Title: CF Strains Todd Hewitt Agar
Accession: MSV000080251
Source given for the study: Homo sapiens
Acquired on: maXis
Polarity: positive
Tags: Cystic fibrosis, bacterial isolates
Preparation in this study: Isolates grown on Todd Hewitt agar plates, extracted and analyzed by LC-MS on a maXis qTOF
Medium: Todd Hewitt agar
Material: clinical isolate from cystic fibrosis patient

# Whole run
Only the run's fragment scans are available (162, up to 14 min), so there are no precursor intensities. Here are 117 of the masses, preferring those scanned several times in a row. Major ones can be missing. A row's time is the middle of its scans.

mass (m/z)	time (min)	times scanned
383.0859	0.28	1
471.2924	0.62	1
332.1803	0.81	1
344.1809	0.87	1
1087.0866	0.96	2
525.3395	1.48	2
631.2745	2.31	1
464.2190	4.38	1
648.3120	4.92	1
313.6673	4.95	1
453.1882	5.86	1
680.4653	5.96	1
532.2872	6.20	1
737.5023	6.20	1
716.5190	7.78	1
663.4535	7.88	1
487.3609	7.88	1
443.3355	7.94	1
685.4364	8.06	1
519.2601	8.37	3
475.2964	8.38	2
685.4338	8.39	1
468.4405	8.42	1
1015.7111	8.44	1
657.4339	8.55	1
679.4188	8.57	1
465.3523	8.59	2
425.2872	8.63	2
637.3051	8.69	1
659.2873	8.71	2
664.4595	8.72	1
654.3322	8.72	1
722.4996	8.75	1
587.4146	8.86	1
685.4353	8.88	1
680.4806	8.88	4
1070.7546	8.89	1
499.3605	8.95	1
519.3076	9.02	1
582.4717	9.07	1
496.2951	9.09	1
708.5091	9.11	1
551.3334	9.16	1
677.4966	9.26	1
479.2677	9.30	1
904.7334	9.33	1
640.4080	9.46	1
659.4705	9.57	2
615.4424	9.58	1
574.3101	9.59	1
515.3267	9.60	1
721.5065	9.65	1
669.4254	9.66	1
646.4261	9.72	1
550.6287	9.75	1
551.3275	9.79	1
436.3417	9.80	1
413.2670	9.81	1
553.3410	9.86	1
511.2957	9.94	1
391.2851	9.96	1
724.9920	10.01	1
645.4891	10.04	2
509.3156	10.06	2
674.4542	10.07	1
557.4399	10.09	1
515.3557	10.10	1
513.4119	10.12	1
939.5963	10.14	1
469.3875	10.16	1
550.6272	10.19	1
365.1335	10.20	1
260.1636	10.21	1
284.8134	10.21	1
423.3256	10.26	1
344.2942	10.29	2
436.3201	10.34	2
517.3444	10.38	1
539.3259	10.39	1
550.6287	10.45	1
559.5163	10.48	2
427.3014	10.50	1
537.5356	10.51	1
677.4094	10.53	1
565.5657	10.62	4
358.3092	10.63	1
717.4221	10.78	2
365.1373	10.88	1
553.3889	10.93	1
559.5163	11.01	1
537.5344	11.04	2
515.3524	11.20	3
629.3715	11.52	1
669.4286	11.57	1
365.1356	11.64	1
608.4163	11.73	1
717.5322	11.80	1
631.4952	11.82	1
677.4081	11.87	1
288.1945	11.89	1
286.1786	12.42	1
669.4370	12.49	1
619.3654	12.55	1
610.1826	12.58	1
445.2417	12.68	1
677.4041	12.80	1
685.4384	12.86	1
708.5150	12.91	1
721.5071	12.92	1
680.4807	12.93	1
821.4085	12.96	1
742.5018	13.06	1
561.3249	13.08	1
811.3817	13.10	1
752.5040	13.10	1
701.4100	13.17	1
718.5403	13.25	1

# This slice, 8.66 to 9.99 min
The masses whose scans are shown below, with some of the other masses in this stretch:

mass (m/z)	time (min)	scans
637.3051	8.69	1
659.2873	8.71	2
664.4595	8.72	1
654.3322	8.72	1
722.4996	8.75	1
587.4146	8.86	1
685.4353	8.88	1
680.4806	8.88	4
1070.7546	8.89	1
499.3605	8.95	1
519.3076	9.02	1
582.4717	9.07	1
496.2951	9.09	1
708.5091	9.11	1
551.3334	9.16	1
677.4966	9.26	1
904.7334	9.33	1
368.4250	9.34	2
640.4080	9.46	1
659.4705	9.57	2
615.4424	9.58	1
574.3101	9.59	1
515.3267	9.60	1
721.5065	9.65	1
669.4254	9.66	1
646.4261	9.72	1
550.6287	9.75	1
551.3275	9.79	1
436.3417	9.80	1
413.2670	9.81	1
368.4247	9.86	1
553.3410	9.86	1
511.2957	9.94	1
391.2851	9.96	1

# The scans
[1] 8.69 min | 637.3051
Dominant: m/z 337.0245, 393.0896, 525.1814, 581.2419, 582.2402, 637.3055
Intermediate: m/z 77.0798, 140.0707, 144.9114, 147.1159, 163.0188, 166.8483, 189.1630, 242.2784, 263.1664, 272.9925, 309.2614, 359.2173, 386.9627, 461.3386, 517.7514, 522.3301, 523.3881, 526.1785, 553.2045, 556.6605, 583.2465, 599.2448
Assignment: Best ion formula, uncertain: C23H46N6NaO13+. This scan alone may not settle the call.
Peak assignments: 140.0707: C7H10NO2+; 147.1159: C11H15+; 189.1630: C14H21+; 553.2045: C17H34N6NaO13+ (C6H12 lost); 581.2419: C19H38N6NaO13+ (C4H8 lost); 637.3055: C23H46N6NaO13+ (precursor)

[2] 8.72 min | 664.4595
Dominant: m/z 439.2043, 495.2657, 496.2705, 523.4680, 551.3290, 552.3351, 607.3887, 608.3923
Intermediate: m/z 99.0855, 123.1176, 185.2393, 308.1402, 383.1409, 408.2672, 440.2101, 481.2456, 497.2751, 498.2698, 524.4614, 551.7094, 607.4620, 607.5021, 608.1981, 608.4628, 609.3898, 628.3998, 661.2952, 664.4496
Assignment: Best ion formula, uncertain: C42H64O4P+. What was isolated is the M+1 isotope of that ion.

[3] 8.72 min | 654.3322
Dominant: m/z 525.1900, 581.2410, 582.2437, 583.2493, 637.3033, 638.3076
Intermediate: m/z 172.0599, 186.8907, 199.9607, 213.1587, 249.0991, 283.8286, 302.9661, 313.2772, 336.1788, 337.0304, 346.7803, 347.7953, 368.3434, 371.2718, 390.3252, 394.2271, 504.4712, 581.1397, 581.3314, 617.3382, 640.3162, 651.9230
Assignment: Best ion formula, uncertain: C33H54NO8P2+. The call may need more than this one scan.
Peak assignments: 172.0599: C7H10NO4+; 336.1788: C18H26NO5+; 581.2410: C29H43O8P2+ (C4H11N lost); 637.3033: C33H51O8P2+ (NH3 lost); 640.3162: C32H52NO8P2+ (CH2 lost)
Structure candidates for C33H50O8P2 [M+NH4]+, most likely first: CC(C)(C)c1ccc(OP2(=O)OCC3(CO2)COP(=O)(Oc2ccc(C(C)(C)C)cc2C(C)(C)C)OC3)c(C(C)(C)C)c1: 0.30; not listed: 0.70

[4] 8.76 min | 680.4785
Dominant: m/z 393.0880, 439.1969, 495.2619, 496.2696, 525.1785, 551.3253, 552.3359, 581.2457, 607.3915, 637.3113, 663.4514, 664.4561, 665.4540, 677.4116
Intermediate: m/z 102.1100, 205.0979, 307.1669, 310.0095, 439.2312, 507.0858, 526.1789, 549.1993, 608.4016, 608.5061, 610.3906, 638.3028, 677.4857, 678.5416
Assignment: Best ion formula, uncertain: C42H67NO4P+.

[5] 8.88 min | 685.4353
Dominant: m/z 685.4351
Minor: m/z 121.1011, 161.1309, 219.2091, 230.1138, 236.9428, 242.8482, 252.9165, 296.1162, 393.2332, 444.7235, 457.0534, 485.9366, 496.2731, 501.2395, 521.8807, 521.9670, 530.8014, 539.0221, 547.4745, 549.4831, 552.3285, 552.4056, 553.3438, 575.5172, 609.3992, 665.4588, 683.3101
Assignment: The ion is C42H63NaO4P+. Another ion of the same compound would help confirm this.

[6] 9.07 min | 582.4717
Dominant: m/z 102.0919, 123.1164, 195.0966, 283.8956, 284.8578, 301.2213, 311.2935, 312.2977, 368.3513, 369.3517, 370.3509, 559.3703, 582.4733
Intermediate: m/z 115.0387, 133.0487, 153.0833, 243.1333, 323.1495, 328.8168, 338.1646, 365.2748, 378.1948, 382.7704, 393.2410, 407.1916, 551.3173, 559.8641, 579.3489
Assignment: Best ion formula, uncertain: C34H64NO6+.

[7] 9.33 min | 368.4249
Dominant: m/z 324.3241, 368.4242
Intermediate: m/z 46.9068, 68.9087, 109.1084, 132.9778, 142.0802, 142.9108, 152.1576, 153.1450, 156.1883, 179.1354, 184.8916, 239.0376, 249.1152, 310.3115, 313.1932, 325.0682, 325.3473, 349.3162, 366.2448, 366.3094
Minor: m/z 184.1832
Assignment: Best ion formula, uncertain: C25H54N+.

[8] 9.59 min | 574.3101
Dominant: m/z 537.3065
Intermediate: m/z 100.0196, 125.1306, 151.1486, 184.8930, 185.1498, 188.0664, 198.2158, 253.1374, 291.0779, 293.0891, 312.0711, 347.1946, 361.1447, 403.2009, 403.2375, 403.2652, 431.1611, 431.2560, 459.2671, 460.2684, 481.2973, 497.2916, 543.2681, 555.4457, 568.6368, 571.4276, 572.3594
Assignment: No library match. Formula: undetermined. Losses from the precursor: CH5N to 543.2681. By mass alone: 151.1486 C11H19+.

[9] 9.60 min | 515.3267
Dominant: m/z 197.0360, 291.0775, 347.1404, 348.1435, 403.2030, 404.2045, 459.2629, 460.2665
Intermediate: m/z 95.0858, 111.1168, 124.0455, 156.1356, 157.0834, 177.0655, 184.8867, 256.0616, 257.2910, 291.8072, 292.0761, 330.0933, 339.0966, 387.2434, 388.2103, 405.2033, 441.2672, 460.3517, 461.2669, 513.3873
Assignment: C31H48O4P+; most likely C31H47O4P as [M+H]+. No structure assigned.
Peak assignments: 95.0858: C7H11+; 111.1168: C8H15+; 177.0655: C7H14O3P+; 197.0360: C9H10O3P+; 291.0775: C15H16O4P+; 347.1404: C19H24O4P+ (C12H24 lost); 403.2030: C23H32O4P+ (C8H16 lost); 459.2629: C27H40O4P+ (C4H8 lost)
Structure candidates for C31H47O4P [M+H]+, most likely first: CC(=O)CP(=O)(Oc1ccc(C(C)(C)C)cc1C(C)(C)C)Oc1ccc(C(C)(C)C)cc1C(C)(C)C (in silico): 0.06; CC(C)(C)c1cc2c(c(C(C)(C)C)c1)OP(=O)(O)Oc1c(cc(C(C)(C)C)cc1C(C)(C)C)CCC2: 0.06; not listed: 0.88

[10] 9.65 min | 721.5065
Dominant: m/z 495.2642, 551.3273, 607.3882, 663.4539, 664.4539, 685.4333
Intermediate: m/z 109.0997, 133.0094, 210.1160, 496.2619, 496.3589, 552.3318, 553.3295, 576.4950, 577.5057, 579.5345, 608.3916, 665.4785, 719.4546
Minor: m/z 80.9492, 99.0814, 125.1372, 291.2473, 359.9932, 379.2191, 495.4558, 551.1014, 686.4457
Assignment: Best ion formula, uncertain: C44H70N2O4P+. Another ion of the same compound would help confirm this.

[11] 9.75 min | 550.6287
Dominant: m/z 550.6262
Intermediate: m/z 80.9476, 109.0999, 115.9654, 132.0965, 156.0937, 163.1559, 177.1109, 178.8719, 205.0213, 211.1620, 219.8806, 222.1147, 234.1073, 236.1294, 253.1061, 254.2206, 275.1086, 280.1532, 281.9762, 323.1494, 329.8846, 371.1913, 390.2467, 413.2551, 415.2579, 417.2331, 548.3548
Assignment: Best ion formula, uncertain: C38H80N+. Some main peaks are unassigned, so the spectrum may be mixed.

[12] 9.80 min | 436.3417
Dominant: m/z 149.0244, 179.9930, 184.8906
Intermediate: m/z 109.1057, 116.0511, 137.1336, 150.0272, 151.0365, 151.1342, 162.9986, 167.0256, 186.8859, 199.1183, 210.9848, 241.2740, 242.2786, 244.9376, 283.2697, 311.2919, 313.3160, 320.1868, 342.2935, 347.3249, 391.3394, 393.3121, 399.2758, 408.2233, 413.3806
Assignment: Best ion formula, uncertain: C26H46NO4+. Some main peaks are unassigned, so the spectrum may be mixed.

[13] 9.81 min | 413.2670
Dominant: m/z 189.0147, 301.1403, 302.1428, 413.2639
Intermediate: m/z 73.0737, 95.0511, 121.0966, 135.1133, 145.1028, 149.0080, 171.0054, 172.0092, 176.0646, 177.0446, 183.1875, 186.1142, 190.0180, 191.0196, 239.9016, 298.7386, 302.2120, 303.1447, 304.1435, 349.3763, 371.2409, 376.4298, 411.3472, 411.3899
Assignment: [M+Na]+ of C24H38O4; a weak lead is Diisooctyl phthalate, CC(C)CCCCCOC(=O)c1ccccc1C(=O)OCCCCCC(C)C or something close to it. Class: Benzene and substituted derivatives.
Peak assignments: 189.0147: C8H6NaO4+; 301.1403: C16H22NaO4+ (C8H16 lost); 413.2639: C24H38NaO4+ (precursor)
Structure candidates for C24H38O4 [M+Na]+, most likely first: Diisooctyl phthalate, CC(C)CCCCCOC(=O)c1ccccc1C(=O)OCCCCCC(C)C: 0.29; Dioctyl Phthalate, CCCCCCCCOC(=O)c1ccccc1C(=O)OCCCCCCCC: 0.25; 2-O-(2-ethylhexyl) 1-O-octyl benzene-1,2-dicarboxylate, CCCCCCCCOC(=O)c1ccccc1C(=O)OCC(CC)CCCC: 0.07; CCCCCCC(C)OC(=O)c1ccccc1C(=O)OC(C)CCCCCC: 0.05; not listed: 0.34

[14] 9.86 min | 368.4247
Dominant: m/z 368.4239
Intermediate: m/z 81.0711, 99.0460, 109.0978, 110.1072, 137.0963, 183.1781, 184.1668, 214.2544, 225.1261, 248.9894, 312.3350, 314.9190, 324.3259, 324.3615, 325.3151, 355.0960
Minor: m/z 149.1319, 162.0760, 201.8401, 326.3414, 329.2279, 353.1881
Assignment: Best ion formula, uncertain: C25H54N+.

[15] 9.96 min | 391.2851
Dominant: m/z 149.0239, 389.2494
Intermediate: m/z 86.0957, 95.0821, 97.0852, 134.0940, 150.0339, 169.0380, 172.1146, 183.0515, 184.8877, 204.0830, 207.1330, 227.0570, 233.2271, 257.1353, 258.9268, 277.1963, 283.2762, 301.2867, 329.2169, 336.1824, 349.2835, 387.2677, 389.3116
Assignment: Best ion formula, uncertain: C24H39O4+.
Peak assignments: 149.0239: C8H5O3+; 233.2271: C17H29+ (C7H10O4 lost); 277.1963: C21H25+; 301.2867: C22H37+ (C2H2O4 lost)

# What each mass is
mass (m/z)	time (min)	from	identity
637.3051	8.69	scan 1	tentatively C23H46N6NaO13+
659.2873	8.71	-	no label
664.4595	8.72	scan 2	perhaps an isotope peak of C42H64O4P+
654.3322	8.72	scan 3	tentatively C33H54NO8P2+
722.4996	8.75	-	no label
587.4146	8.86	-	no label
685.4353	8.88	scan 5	probably C42H63NaO4P+
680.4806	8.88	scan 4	tentatively C42H67NO4P+
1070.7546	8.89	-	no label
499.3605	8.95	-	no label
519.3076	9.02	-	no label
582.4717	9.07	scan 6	tentatively C34H64NO6+
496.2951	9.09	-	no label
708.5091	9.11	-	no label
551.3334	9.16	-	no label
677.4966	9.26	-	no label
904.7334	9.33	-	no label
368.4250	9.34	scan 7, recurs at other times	tentatively C25H54N+ (perhaps background, or a peak's tail)
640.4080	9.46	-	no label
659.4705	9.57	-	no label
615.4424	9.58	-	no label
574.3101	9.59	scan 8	no label
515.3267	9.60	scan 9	probably C31H47O4P [M+H]+
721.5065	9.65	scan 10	tentatively C44H70N2O4P+
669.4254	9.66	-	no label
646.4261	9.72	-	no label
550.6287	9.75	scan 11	tentatively C38H80N+ (the spectrum may be mixed)
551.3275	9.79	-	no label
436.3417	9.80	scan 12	tentatively C26H46NO4+ (the spectrum may be mixed)
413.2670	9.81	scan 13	tentatively Diisooctyl phthalate or an isomer, C24H38O4 [M+Na]+, usually a lab contaminant
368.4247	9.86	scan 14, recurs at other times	tentatively C25H54N+ (perhaps background, or a peak's tail)
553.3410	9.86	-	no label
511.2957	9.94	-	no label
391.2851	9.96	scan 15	tentatively C24H39O4+